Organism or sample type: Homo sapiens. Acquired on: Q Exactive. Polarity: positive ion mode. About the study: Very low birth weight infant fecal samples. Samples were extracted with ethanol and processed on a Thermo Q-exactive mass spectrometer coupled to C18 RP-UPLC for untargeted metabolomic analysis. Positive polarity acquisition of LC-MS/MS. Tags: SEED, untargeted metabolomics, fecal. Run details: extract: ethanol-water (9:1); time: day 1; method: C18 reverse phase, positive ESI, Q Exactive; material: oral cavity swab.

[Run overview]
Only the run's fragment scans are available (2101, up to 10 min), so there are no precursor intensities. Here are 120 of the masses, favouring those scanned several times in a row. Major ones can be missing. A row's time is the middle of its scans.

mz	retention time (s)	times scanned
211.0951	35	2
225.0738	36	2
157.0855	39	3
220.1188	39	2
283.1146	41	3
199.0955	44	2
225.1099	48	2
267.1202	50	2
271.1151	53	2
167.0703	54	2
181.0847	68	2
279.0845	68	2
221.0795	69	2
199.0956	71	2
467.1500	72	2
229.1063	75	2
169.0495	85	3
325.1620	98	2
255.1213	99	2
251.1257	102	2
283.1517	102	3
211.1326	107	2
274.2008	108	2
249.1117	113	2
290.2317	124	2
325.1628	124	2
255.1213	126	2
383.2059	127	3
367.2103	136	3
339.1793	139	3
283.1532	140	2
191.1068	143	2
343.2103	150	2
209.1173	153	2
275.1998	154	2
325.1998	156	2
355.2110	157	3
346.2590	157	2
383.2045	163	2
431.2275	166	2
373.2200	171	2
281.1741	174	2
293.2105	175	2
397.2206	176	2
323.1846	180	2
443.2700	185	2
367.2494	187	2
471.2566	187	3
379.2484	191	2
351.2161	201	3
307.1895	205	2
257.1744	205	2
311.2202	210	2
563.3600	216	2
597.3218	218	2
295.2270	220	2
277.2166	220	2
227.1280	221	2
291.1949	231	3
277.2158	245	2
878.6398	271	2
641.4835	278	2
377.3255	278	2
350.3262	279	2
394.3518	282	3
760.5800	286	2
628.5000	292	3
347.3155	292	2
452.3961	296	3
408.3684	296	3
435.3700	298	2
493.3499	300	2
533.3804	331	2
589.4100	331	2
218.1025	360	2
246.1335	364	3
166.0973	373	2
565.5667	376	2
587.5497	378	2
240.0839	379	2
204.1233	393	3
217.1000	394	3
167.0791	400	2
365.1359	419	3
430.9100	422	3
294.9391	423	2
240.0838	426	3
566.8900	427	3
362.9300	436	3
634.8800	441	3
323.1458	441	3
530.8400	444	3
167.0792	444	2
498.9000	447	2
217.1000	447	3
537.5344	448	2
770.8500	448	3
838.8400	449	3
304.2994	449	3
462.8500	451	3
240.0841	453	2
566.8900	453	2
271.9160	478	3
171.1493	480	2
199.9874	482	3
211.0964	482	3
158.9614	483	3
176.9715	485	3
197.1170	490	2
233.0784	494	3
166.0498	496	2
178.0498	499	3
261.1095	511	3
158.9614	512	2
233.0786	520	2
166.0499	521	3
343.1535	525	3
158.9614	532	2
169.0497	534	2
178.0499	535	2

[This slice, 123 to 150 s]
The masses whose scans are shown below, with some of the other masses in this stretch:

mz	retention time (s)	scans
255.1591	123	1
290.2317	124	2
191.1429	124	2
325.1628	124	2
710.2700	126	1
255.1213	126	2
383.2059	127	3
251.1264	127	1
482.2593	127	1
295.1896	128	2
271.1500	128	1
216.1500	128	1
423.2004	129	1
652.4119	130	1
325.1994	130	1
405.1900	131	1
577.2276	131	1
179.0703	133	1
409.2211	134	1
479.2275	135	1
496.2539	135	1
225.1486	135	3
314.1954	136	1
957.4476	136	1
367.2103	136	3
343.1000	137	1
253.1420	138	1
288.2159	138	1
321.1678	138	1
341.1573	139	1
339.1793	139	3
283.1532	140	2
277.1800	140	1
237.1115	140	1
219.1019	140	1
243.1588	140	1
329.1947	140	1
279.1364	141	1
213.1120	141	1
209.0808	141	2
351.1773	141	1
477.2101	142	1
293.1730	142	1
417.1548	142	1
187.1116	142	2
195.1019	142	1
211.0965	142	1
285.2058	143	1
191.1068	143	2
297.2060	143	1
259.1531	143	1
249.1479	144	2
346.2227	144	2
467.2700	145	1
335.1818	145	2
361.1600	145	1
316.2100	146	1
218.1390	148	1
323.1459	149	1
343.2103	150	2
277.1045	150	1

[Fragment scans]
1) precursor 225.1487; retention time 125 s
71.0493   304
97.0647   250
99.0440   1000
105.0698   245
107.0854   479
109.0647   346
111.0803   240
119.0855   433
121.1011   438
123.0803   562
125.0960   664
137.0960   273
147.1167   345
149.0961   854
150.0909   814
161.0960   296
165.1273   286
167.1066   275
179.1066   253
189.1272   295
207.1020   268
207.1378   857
C13H21O3+; most likely C13H20O3 as [M+H]+. No structure assigned.
Peak assignments: m/z 71.0493 C4H7O+ (loss of C9H14O2); m/z 97.0647 C6H9O+ (loss of C7H12O2); m/z 99.0440 C5H7O2+ (loss of C8H14O); m/z 105.0698 C8H9+ (loss of C5H12O3); m/z 107.0854 C8H11+ (loss of C5H10O3); m/z 109.0647 C7H9O+ (loss of C6H12O2); m/z 111.0803 C7H11O+ (loss of C6H10O2); m/z 119.0855 C9H11+ (loss of C4H10O3); m/z 137.0960 C9H13O+ (loss of C4H8O2); m/z 147.1167 C11H15+ (loss of C2H6O3); m/z 161.0960 C11H13O+; m/z 165.1273 C11H17O+ (loss of C2H4O2); m/z 167.1066 C10H15O2+ (loss of C3H6O); m/z 179.1066 C11H15O2+ (loss of C2H6O); m/z 189.1272 C13H17O+ (loss of 2 H2O); m/z 207.1378 C13H19O2+ (loss of H2O)

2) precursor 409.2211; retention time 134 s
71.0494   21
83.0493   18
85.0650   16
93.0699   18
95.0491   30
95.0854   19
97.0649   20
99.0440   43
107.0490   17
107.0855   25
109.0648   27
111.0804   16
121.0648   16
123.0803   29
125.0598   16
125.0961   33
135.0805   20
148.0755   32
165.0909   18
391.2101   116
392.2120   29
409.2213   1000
Tentative composition C22H33O7+.
Possible structures for C22H32O7 [M+H]+ (probability): COC(=O)CCC=CC1C=CCC2(CCC3(OC4CC(CO)OC4CC3C)O2)O1 0.20; C=C(C)C(=O)OC1C2OC3(CCCCC3)OC2COC12COC1(CCCCC1)O2 0.06; COC(=O)CCC=CC1CC=CC2(CCC3(OC4CC(CO)OC4CC3C)O2)O1 0.05; none of these 0.69
Peak assignments: m/z 71.0494 C4H7O+; m/z 83.0493 C5H7O+; m/z 85.0650 C5H9O+; m/z 93.0699 C7H9+; m/z 95.0491 C6H7O+; m/z 95.0854 C7H11+; m/z 97.0649 C6H9O+; m/z 99.0440 C5H7O2+; m/z 107.0490 C7H7O+; m/z 107.0855 C8H11+; m/z 109.0648 C7H9O+; m/z 111.0804 C7H11O+; m/z 121.0648 C8H9O+; m/z 125.0598 C7H9O2+; m/z 165.0909 C10H13O2+; m/z 391.2101 C22H31O6+ (loss of H2O); m/z 409.2213 precursor

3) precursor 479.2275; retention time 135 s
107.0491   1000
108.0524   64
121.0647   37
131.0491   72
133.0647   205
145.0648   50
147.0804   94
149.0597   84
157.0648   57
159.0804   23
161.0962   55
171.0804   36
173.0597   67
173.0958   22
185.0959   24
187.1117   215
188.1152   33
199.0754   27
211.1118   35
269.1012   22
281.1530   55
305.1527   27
Tentatively OCC1OC(OC(CCc2ccc(O)cc2)CC(O)CCc2ccc(O)cc2)C(O)C(O)C1O or a related isomer (C25H34O9, [M+H]+).
Peak assignments: m/z 107.0491 C7H7O+; m/z 131.0491 C9H7O+; m/z 133.0647 C9H9O+; m/z 145.0648 C10H9O+; m/z 147.0804 C10H11O+; m/z 149.0597 C9H9O2+; m/z 157.0648 C11H9O+; m/z 161.0962 C11H13O+; m/z 173.0597 C11H9O2+; m/z 187.1117 C13H15O+; m/z 281.1530 C19H21O2+ (loss of C6H14O7)

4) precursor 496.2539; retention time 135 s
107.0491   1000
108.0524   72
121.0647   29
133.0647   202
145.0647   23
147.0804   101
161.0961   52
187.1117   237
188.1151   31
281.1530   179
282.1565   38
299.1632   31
Elutes with scan 3, and together they fit one molecule, C25H34O9, as [M+H]+ there and [M+NH4]+ here. Tentatively OCC1OC(OC(CCc2ccc(O)cc2)CC(O)CCc2ccc(O)cc2)C(O)C(O)C1O or a related isomer (C25H34O9, [M+NH4]+).
Peak assignments: m/z 107.0491 C7H7O+; m/z 133.0647 C9H9O+; m/z 147.0804 C10H11O+; m/z 161.0961 C11H13O+; m/z 187.1117 C13H15O+

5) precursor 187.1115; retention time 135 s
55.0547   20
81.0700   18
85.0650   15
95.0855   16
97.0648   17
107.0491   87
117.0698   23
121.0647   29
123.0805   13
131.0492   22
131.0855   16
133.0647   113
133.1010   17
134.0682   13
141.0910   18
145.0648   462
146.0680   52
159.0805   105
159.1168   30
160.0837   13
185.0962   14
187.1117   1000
Composition C13H15O+; not identified further.
Peak assignments: m/z 55.0547 C4H7+ (loss of C9H8O); m/z 107.0491 C7H7O+ (loss of C6H8); m/z 117.0698 C9H9+ (loss of C4H6O); m/z 121.0647 C8H9O+ (loss of C5H6); m/z 131.0492 C9H7O+ (loss of C4H8); m/z 133.0647 C9H9O+ (loss of C4H6); m/z 145.0648 C10H9O+ (loss of C3H6); m/z 159.0805 C11H11O+ (loss of C2H4); m/z 159.1168 C12H15+ (loss of CO); m/z 187.1117 precursor

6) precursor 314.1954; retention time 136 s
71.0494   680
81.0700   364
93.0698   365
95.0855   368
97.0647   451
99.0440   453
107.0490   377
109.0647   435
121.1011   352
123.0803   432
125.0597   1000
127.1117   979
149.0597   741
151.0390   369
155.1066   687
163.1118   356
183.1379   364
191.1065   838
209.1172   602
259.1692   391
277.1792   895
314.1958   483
C16H28NO5+; most likely C16H24O5 as [M+NH4]+. No structure assigned.
Peak assignments: m/z 71.0494 C4H7O+; m/z 81.0700 C6H9+; m/z 93.0698 C7H9+; m/z 95.0855 C7H11+; m/z 97.0647 C6H9O+; m/z 99.0440 C5H7O2+; m/z 107.0490 C7H7O+; m/z 109.0647 C7H9O+; m/z 125.0597 C7H9O2+ (loss of C9H19NO3); m/z 127.1117 C8H15O+ (loss of C8H13NO4); m/z 149.0597 C9H9O2+; m/z 151.0390 C8H7O3+; m/z 155.1066 C9H15O2+ (loss of C7H13NO3); m/z 163.1118 C11H15O+ (loss of C5H13NO4); m/z 183.1379 C11H19O2+ (loss of C5H9NO3); m/z 209.1172 C12H17O3+ (loss of C4H11NO2); m/z 314.1958 precursor

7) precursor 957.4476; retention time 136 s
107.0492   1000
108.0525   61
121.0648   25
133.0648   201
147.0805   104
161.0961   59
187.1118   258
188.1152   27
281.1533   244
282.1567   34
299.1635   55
Appears at about the same time as scan 3, and the two masses fit one molecule, C25H34O9, as [M+H]+ there and [2M+H]+ here. So this ion is probably C50H69O18+.
Peak assignments: m/z 107.0492 C7H7O+; m/z 133.0648 C9H9O+; m/z 147.0805 C10H11O+; m/z 161.0961 C11H13O+; m/z 187.1118 C13H15O+; m/z 281.1533 C19H21O2+; m/z 299.1635 C19H23O3+

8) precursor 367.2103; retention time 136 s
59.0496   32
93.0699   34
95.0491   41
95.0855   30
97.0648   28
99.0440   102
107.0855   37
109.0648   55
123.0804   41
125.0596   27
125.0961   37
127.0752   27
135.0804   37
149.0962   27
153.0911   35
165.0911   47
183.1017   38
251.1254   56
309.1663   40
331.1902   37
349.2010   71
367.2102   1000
Tentative composition C18H32NaO6+.
Peak assignments: m/z 59.0496 C3H7O+; m/z 93.0699 C7H9+; m/z 95.0491 C6H7O+; m/z 95.0855 C7H11+; m/z 97.0648 C6H9O+; m/z 99.0440 C5H7O2+; m/z 107.0855 C8H11+; m/z 109.0648 C7H9O+; m/z 125.0596 C7H9O2+; m/z 127.0752 C7H11O2+; m/z 153.0911 C9H13O2+; m/z 165.0911 C10H13O2+; m/z 183.1017 C10H15O3+ (loss of C8H17NaO3); m/z 251.1254 C12H20NaO4+ (loss of C6H12O2); m/z 309.1663 C15H26NaO5+ (loss of C3H6O); m/z 367.2102 precursor

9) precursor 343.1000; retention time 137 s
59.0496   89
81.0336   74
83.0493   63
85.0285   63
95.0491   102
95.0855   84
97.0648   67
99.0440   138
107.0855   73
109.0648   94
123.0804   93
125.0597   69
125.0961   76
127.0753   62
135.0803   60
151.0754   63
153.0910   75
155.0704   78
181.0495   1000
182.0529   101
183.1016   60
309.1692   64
Tentatively COc1cc(C(=O)OCC2OC(O)C(O)C(O)C2O)cc(OC)c1O or a related isomer (C15H20O10, [M+H-H2O]+). A better scan would help confirm this.
Peak assignments: m/z 59.0496 C3H7O+; m/z 81.0336 C5H5O+; m/z 83.0493 C5H7O+; m/z 85.0285 C4H5O2+; m/z 95.0491 C6H7O+; m/z 95.0855 C7H11+; m/z 97.0648 C6H9O+; m/z 99.0440 C5H7O2+; m/z 107.0855 C8H11+; m/z 109.0648 C7H9O+; m/z 125.0597 C7H9O2+; m/z 127.0753 C7H11O2+; m/z 151.0754 C9H11O2+ (loss of C6H8O7); m/z 153.0910 C9H13O2+ (loss of C6H6O7); m/z 155.0704 C8H11O3+ (loss of C7H8O6); m/z 181.0495 C9H9O4+ (loss of C6H10O5); m/z 183.1016 C10H15O3+ (loss of C5H4O6)

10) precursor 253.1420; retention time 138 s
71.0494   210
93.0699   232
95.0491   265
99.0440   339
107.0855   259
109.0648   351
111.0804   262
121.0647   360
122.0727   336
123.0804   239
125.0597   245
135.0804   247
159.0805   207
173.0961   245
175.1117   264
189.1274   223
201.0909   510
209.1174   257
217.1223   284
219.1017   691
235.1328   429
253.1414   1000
Mass differences fit H2O to 235.1328, C6H10O4 to 107.0855. Candidate ion formulas, none certain: C14H21O4+, score 0.88. If right, neutral C14H20O4, [M+H]+. Under C14H21O4+: assigned product ions: 235.1328 C14H19O3+, 219.1017 C13H15O3+, 217.1223 C14H17O2+, 209.1174 C12H17O3+, 201.0909 C13H13O2+, 189.1274 C13H17O+, 175.1117 C12H15O+, 173.0961 C12H13O+, 159.0805 C11H11O+, 125.0597 C7H9O2+, 121.0647 C8H9O+, 111.0804 C7H11O+, 109.0648 C7H9O+, 107.0855 C8H11+, 99.0440 C5H7O2+, 95.0491 C6H7O+, 93.0699 C7H9+, 71.0494 C4H7O+. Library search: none. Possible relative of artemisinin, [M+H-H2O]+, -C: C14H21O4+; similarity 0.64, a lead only.

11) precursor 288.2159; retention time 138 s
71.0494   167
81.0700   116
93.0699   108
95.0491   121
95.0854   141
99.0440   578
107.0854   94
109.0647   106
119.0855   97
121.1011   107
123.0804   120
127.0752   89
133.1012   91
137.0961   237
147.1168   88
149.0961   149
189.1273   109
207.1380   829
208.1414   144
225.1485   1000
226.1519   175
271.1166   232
C15H30NO4+; most likely C15H26O4 as [M+NH4]+. No structure assigned.
Peak assignments: m/z 71.0494 C4H7O+; m/z 81.0700 C6H9+; m/z 93.0699 C7H9+; m/z 95.0491 C6H7O+; m/z 95.0854 C7H11+ (loss of C8H19NO4); m/z 99.0440 C5H7O2+ (loss of C10H23NO2); m/z 107.0854 C8H11+; m/z 109.0647 C7H9O+; m/z 119.0855 C9H11+; m/z 127.0752 C7H11O2+ (loss of C8H19NO2); m/z 137.0961 C9H13O+; m/z 147.1168 C11H15+; m/z 189.1273 C13H17O+; m/z 207.1380 C13H19O2+; m/z 225.1485 C13H21O3+

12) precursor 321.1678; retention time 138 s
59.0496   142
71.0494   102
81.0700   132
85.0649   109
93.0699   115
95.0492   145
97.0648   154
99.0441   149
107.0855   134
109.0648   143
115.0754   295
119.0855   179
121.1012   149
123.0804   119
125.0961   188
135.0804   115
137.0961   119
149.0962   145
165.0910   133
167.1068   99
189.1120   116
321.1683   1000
Tentative composition C18H25O5+. Possibly formed in the source.
Peak assignments: m/z 59.0496 C3H7O+; m/z 71.0494 C4H7O+; m/z 81.0700 C6H9+; m/z 85.0649 C5H9O+; m/z 93.0699 C7H9+; m/z 95.0492 C6H7O+; m/z 97.0648 C6H9O+; m/z 99.0441 C5H7O2+; m/z 107.0855 C8H11+; m/z 109.0648 C7H9O+; m/z 115.0754 C6H11O2+; m/z 119.0855 C9H11+; m/z 137.0961 C9H13O+ (loss of C9H12O4); m/z 165.0910 C10H13O2+ (loss of C8H12O3); m/z 167.1068 C10H15O2+ (loss of C8H10O3); m/z 189.1120 C9H17O4+ (loss of C9H8O); m/z 321.1683 precursor

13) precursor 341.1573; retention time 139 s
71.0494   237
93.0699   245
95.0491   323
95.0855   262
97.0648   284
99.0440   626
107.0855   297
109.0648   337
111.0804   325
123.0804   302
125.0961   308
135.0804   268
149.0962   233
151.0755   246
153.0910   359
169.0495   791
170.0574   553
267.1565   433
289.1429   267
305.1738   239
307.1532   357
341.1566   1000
Composition C15H26NaO7+; not identified further. This ion alone may not settle the call.
Peak assignments: m/z 71.0494 C4H7O+; m/z 93.0699 C7H9+; m/z 95.0491 C6H7O+; m/z 95.0855 C7H11+; m/z 97.0648 C6H9O+; m/z 99.0440 C5H7O2+; m/z 107.0855 C8H11+; m/z 109.0648 C7H9O+; m/z 111.0804 C7H11O+; m/z 151.0755 C9H11O2+; m/z 153.0910 C9H13O2+ (loss of C6H13NaO5); m/z 169.0495 C8H9O4+; m/z 170.0574 C8H10O4+•; m/z 267.1565 C13H24NaO4+ (loss of C2H2O3); m/z 341.1566 precursor

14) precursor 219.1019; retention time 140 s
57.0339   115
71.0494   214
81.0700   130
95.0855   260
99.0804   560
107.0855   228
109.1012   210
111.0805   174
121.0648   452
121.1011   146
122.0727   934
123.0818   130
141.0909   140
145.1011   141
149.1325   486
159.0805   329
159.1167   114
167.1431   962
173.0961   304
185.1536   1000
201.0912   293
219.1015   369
Composition C13H15O3+; not identified further.
Peak assignments: m/z 57.0339 C3H5O+ (loss of C10H10O2); m/z 71.0494 C4H7O+ (loss of C9H8O2); m/z 81.0700 C6H9+ (loss of C7H6O3); m/z 95.0855 C7H11+ (loss of C6H4O3); m/z 99.0804 C6H11O+ (loss of C7H4O2); m/z 107.0855 C8H11+ (loss of C5H4O3); m/z 111.0805 C7H11O+ (loss of C6H4O2); m/z 121.0648 C8H9O+ (loss of C5H6O2); m/z 122.0727 C8H10O+•; m/z 145.1011 C11H13+ (loss of C2H2O3); m/z 159.0805 C11H11O+ (loss of C2H4O2); m/z 173.0961 C12H13O+ (loss of CH2O2); m/z 201.0912 C13H13O2+ (loss of H2O); m/z 219.1015 precursor

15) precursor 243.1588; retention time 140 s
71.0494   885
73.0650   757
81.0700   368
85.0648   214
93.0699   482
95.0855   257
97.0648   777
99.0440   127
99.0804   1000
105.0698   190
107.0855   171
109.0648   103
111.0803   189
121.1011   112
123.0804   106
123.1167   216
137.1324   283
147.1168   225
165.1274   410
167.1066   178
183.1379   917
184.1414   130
C13H23O4+; most likely C13H22O4 as [M+H]+. No structure assigned.
Peak assignments: m/z 71.0494 C4H7O+ (loss of C9H16O3); m/z 73.0650 C4H9O+ (loss of C9H14O3); m/z 81.0700 C6H9+ (loss of C7H14O4); m/z 85.0648 C5H9O+ (loss of C8H14O3); m/z 93.0699 C7H9+ (loss of C6H14O4); m/z 95.0855 C7H11+ (loss of C6H12O4); m/z 97.0648 C6H9O+ (loss of C7H14O3); m/z 99.0440 C5H7O2+ (loss of C8H16O2); m/z 99.0804 C6H11O+ (loss of C7H12O3); m/z 105.0698 C8H9+; m/z 107.0855 C8H11+ (loss of C5H12O4); m/z 109.0648 C7H9O+ (loss of C6H14O3); m/z 111.0803 C7H11O+ (loss of C6H12O3); m/z 123.1167 C9H15+ (loss of C4H8O4); m/z 137.1324 C10H17+ (loss of C3H6O4); m/z 147.1168 C11H15+; m/z 165.1274 C11H17O+ (loss of C2H6O3); m/z 167.1066 C10H15O2+ (loss of C3H8O2); m/z 183.1379 C11H19O2+ (loss of C2H4O2)

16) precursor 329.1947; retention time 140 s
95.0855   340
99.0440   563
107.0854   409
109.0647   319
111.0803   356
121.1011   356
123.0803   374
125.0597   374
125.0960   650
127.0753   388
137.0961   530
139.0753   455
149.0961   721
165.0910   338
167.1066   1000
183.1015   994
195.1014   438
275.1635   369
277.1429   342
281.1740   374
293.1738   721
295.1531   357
Tentative composition C17H29O6+. This ion alone may not settle the call.
Peak assignments: m/z 95.0855 C7H11+; m/z 99.0440 C5H7O2+; m/z 107.0854 C8H11+; m/z 109.0647 C7H9O+; m/z 111.0803 C7H11O+; m/z 125.0597 C7H9O2+; m/z 127.0753 C7H11O2+; m/z 137.0961 C9H13O+ (loss of C8H16O5); m/z 139.0753 C8H11O2+ (loss of C9H18O4); m/z 165.0910 C10H13O2+ (loss of C7H16O4); m/z 167.1066 C10H15O2+ (loss of C7H14O4); m/z 183.1015 C10H15O3+ (loss of C7H14O3); m/z 195.1014 C11H15O3+ (loss of C6H14O3); m/z 275.1635 C17H23O3+ (loss of 3 H2O); m/z 277.1429 C16H21O4+; m/z 281.1740 C16H25O4+ (loss of CH4O2); m/z 293.1738 C17H25O4+ (loss of 2 H2O); m/z 295.1531 C16H23O5+

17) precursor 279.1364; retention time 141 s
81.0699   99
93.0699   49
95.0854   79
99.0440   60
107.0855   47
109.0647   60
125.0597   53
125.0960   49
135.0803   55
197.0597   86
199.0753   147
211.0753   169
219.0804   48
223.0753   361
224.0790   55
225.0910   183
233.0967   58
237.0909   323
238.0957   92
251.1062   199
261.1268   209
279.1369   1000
Composition C19H19O2+; not identified further.
Peak assignments: m/z 81.0699 C6H9+ (loss of C13H10O2); m/z 93.0699 C7H9+ (loss of C12H10O2); m/z 95.0854 C7H11+ (loss of C12H8O2); m/z 99.0440 C5H7O2+ (loss of C14H12); m/z 107.0855 C8H11+ (loss of C11H8O2); m/z 109.0647 C7H9O+ (loss of C12H10O); m/z 125.0597 C7H9O2+ (loss of C12H10); m/z 197.0597 C13H9O2+ (loss of C6H10); m/z 199.0753 C13H11O2+ (loss of C6H8); m/z 211.0753 C14H11O2+ (loss of C5H8); m/z 219.0804 C16H11O+ (loss of C3H8O); m/z 223.0753 C15H11O2+ (loss of C4H8); m/z 225.0910 C15H13O2+ (loss of C4H6); m/z 233.0967 C17H13O+ (loss of C2H6O); m/z 237.0909 C16H13O2+ (loss of C3H6); m/z 251.1062 C17H15O2+ (loss of C2H4); m/z 261.1268 C19H17O+ (loss of H2O); m/z 279.1369 precursor

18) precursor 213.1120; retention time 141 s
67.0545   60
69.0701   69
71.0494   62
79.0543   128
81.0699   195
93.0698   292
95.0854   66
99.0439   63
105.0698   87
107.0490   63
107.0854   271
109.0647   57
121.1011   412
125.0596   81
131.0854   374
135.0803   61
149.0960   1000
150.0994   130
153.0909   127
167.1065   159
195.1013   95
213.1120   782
Composition C11H17O4+; not identified further.
Peak assignments: m/z 67.0545 C5H7+ (loss of C6H10O4); m/z 69.0701 C5H9+ (loss of C6H8O4); m/z 71.0494 C4H7O+ (loss of C7H10O3); m/z 79.0543 C6H7+ (loss of C5H10O4); m/z 81.0699 C6H9+ (loss of C5H8O4); m/z 93.0698 C7H9+ (loss of C4H8O4); m/z 95.0854 C7H11+ (loss of C4H6O4); m/z 99.0439 C5H7O2+ (loss of C6H10O2); m/z 105.0698 C8H9+ (loss of C3H8O4); m/z 107.0490 C7H7O+ (loss of C4H10O3); m/z 107.0854 C8H11+ (loss of C3H6O4); m/z 109.0647 C7H9O+ (loss of C4H8O3); m/z 125.0596 C7H9O2+ (loss of C4H8O2); m/z 131.0854 C10H11+; m/z 153.0909 C9H13O2+ (loss of C2H4O2); m/z 167.1065 C10H15O2+ (loss of CH2O2); m/z 195.1013 C11H15O3+ (loss of H2O); m/z 213.1120 precursor

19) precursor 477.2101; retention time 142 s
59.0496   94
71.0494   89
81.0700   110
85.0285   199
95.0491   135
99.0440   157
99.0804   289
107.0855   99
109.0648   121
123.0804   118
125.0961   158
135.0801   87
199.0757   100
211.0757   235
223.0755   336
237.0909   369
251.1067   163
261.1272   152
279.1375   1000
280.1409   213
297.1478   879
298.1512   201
C25H33O9+; most likely C25H32O9 as [M+H]+. No structure assigned.
Peak assignments: m/z 59.0496 C3H7O+; m/z 71.0494 C4H7O+; m/z 81.0700 C6H9+; m/z 85.0285 C4H5O2+; m/z 95.0491 C6H7O+; m/z 99.0440 C5H7O2+; m/z 99.0804 C6H11O+; m/z 107.0855 C8H11+; m/z 109.0648 C7H9O+; m/z 199.0757 C13H11O2+; m/z 211.0757 C14H11O2+; m/z 223.0755 C15H11O2+; m/z 237.0909 C16H13O2+; m/z 251.1067 C17H15O2+; m/z 261.1272 C19H17O+; m/z 279.1375 C19H19O2+ (loss of C6H14O7); m/z 297.1478 C19H21O3+ (loss of C6H12O6)

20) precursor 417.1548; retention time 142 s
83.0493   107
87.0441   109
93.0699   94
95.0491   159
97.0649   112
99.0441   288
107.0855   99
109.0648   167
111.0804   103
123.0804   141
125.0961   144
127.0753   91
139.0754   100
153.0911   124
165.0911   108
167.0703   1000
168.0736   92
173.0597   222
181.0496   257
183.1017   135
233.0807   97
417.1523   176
Composition C22H25O8+; not identified further.
Peak assignments: m/z 83.0493 C5H7O+; m/z 87.0441 C4H7O2+; m/z 93.0699 C7H9+; m/z 95.0491 C6H7O+; m/z 97.0649 C6H9O+; m/z 99.0441 C5H7O2+; m/z 107.0855 C8H11+; m/z 109.0648 C7H9O+; m/z 111.0804 C7H11O+; m/z 127.0753 C7H11O2+; m/z 139.0754 C8H11O2+; m/z 153.0911 C9H13O2+; m/z 165.0911 C10H13O2+; m/z 167.0703 C9H11O3+; m/z 173.0597 C11H9O2+; m/z 181.0496 C9H9O4+; m/z 183.1017 C10H15O3+; m/z 233.0807 C13H13O4+ (loss of C9H12O4); m/z 417.1523 precursor

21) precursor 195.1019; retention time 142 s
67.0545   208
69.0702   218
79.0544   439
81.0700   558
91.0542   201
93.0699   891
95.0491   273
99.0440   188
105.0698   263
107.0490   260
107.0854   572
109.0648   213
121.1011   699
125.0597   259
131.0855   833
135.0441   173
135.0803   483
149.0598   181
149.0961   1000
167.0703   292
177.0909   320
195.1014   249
Composition C11H15O3+; not identified further.
Peak assignments: m/z 67.0545 C5H7+ (loss of C6H8O3); m/z 69.0702 C5H9+ (loss of C6H6O3); m/z 79.0544 C6H7+ (loss of C5H8O3); m/z 81.0700 C6H9+ (loss of C5H6O3); m/z 91.0542 C7H7+ (loss of C4H8O3); m/z 93.0699 C7H9+ (loss of C4H6O3); m/z 95.0491 C6H7O+ (loss of C5H8O2); m/z 99.0440 C5H7O2+ (loss of C6H8O); m/z 105.0698 C8H9+ (loss of C3H6O3); m/z 107.0490 C7H7O+ (loss of C4H8O2); m/z 107.0854 C8H11+ (loss of C3H4O3); m/z 109.0648 C7H9O+ (loss of C4H6O2); m/z 125.0597 C7H9O2+ (loss of C4H6O); m/z 131.0855 C10H11+ (loss of CH2O2 + H2O); m/z 135.0441 C8H7O2+ (loss of C3H8O); m/z 149.0598 C9H9O2+ (loss of C2H6O); m/z 167.0703 C9H11O3+ (loss of C2H4); m/z 177.0909 C11H13O2+ (loss of H2O); m/z 195.1014 precursor

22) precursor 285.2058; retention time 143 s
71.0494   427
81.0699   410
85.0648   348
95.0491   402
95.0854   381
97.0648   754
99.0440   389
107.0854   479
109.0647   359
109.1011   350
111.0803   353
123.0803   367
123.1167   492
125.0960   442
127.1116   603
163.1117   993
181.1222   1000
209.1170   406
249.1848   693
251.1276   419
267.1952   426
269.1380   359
Composition C16H29O4+; not identified further.
Peak assignments: m/z 71.0494 C4H7O+; m/z 81.0699 C6H9+; m/z 85.0648 C5H9O+; m/z 95.0491 C6H7O+ (loss of C10H22O3); m/z 95.0854 C7H11+ (loss of C9H18O4); m/z 97.0648 C6H9O+ (loss of C10H20O3); m/z 99.0440 C5H7O2+ (loss of C11H22O2); m/z 107.0854 C8H11+ (loss of C8H18O4); m/z 109.0647 C7H9O+ (loss of C9H20O3); m/z 109.1011 C8H13+ (loss of C8H16O4); m/z 111.0803 C7H11O+ (loss of C9H18O3); m/z 123.1167 C9H15+ (loss of C7H14O4); m/z 127.1116 C8H15O+ (loss of C8H14O3); m/z 181.1222 C11H17O2+ (loss of C5H12O2); m/z 249.1848 C16H25O2+ (loss of 2 H2O); m/z 267.1952 C16H27O3+ (loss of H2O)

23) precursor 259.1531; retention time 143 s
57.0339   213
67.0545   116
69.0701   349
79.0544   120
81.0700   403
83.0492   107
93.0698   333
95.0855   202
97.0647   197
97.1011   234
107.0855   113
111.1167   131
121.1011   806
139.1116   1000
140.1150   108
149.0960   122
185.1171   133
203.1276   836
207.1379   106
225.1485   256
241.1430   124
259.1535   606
C13H23O5+; most likely C13H22O5 as [M+H]+. No structure assigned.
Possible structures for C13H22O5 [M+H]+ (probability): 10-(oxiran-2-ylmethoxy)-10-oxodecanoic acid, O=C(O)CCCCCCCCC(=O)OCC1CO1 0.09; O=C1CCCCCCCCC(=O)OCC(O)CO1 (in silico) 0.03; none of these 0.88
Peak assignments: m/z 57.0339 C3H5O+; m/z 67.0545 C5H7+ (loss of C8H16O5); m/z 69.0701 C5H9+ (loss of C8H14O5); m/z 79.0544 C6H7+ (loss of C7H16O5); m/z 81.0700 C6H9+ (loss of C7H14O5); m/z 83.0492 C5H7O+ (loss of C8H16O4); m/z 93.0698 C7H9+ (loss of C6H14O5); m/z 95.0855 C7H11+ (loss of C6H12O5); m/z 97.0647 C6H9O+ (loss of C7H14O4); m/z 97.1011 C7H13+ (loss of C6H10O5); m/z 107.0855 C8H11+ (loss of C5H12O5); m/z 111.1167 C8H15+ (loss of C5H8O5); m/z 139.1116 C9H15O+ (loss of C4H8O4); m/z 185.1171 C10H17O3+ (loss of C3H6O2); m/z 203.1276 C10H19O4+ (loss of C3H4O); m/z 241.1430 C13H21O4+ (loss of H2O); m/z 259.1535 precursor

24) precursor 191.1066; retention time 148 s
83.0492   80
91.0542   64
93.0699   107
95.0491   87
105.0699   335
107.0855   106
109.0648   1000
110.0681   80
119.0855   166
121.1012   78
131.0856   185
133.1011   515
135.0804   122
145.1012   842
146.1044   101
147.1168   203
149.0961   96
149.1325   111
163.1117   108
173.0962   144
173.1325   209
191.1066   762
Composition C12H15O2+; not identified further.
Peak assignments: m/z 83.0492 C5H7O+ (loss of C7H8O); m/z 91.0542 C7H7+ (loss of C5H8O2); m/z 93.0699 C7H9+ (loss of C5H6O2); m/z 95.0491 C6H7O+ (loss of C6H8O); m/z 105.0699 C8H9+ (loss of C4H6O2); m/z 107.0855 C8H11+ (loss of C4H4O2); m/z 109.0648 C7H9O+ (loss of C5H6O); m/z 119.0855 C9H11+ (loss of C3H4O2); m/z 131.0856 C10H11+ (loss of C2H4O2); m/z 145.1012 C11H13+ (loss of CH2O2); m/z 147.1168 C11H15+ (loss of CO2); m/z 163.1117 C11H15O+ (loss of CO); m/z 173.0962 C12H13O+ (loss of H2O); m/z 191.1066 precursor

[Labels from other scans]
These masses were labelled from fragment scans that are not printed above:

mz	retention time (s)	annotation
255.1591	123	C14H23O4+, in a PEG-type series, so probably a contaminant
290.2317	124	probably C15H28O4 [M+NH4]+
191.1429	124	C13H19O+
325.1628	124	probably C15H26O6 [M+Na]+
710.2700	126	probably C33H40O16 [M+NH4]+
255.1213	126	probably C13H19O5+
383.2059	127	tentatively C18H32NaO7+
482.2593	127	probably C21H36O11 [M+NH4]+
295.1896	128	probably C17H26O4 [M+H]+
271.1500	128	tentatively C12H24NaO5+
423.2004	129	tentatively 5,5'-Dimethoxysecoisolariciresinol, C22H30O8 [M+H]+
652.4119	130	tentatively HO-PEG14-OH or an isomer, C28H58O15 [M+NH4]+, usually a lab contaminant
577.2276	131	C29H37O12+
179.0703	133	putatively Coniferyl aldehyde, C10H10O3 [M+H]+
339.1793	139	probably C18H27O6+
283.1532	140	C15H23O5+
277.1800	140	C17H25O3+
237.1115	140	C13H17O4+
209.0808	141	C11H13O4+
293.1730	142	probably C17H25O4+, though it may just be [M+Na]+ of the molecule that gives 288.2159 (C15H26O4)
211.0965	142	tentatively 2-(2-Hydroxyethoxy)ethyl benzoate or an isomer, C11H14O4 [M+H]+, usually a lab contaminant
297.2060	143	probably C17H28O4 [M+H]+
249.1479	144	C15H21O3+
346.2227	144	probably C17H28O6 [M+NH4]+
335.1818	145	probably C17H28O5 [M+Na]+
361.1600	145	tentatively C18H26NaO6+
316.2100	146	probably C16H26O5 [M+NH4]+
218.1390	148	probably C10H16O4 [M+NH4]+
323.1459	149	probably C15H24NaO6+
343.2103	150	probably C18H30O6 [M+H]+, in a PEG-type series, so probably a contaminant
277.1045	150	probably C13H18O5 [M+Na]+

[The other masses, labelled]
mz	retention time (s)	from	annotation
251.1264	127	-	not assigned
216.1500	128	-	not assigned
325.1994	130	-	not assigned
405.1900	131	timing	probably [M+H-H2O]+ of the molecule that gives 423.2004 (tentatively 5,5'-Dimethoxysecoisolariciresinol)
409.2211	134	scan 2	tentatively C22H33O7+
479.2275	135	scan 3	tentatively OCC1OC(OC(CCc2ccc(O)cc2)CC(O)CCc2ccc(O)cc2)C(O)C(O)C1O or an isomer, C25H34O9 [M+H]+
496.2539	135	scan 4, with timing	probably [M+NH4]+ of the molecule that gives 479.2275 (C25H34O9)
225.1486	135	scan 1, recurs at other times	probably C13H20O3 [M+H]+ (perhaps background, or a peak's tail)
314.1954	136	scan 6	probably C16H24O5 [M+NH4]+
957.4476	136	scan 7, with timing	probably [2M+H]+ of the molecule that gives 479.2275 (C25H34O9)
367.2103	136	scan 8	tentatively C18H32NaO6+
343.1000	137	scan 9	tentatively COc1cc(C(=O)OCC2OC(O)C(O)C(O)C2O)cc(OC)c1O or an isomer, C15H20O10 [M+H-H2O]+
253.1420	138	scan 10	not assigned
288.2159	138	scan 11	probably C15H26O4 [M+NH4]+
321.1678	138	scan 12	tentatively C18H25O5+
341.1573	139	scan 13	probably C15H26NaO7+
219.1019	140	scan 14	C13H15O3+
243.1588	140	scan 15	probably C13H22O4 [M+H]+
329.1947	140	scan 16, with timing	probably [M+H]+ of the molecule that gives 346.2227 (C17H28O6)
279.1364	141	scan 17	C19H19O2+
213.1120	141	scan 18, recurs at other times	C11H17O4+ (perhaps background, or a peak's tail)
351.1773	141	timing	probably [M+Na]+ of the molecule that gives 346.2227 (C17H28O6)
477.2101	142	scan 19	probably C25H32O9 [M+H]+
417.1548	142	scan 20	C22H25O8+
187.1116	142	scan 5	C13H15O+
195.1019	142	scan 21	C11H15O3+
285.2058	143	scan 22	C16H29O4+
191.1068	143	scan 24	C12H15O2+
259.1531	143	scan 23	probably C13H22O5 [M+H]+
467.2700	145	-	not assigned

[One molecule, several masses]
- At 129 s, 2 masses probably come from one molecule, tentatively 5,5'-Dimethoxysecoisolariciresinol (C22H30O8): 423.2004 [M+H]+ and 405.1900 [M+H-H2O]+.
- At 135 s, 3 masses probably come from one molecule, tentatively OCC1OC(OC(CCc2ccc(O)cc2)CC(O)CCc2ccc(O)cc2)C(O)C(O)C1O or an isomer (C25H34O9): 479.2275 [M+H]+, 496.2539 [M+NH4]+ and 957.4476 [2M+H]+.
- At 144 s, 3 masses probably come from one molecule, C17H28O6: 346.2227 [M+NH4]+, 329.1947 [M+H]+ and 351.1773 [M+Na]+.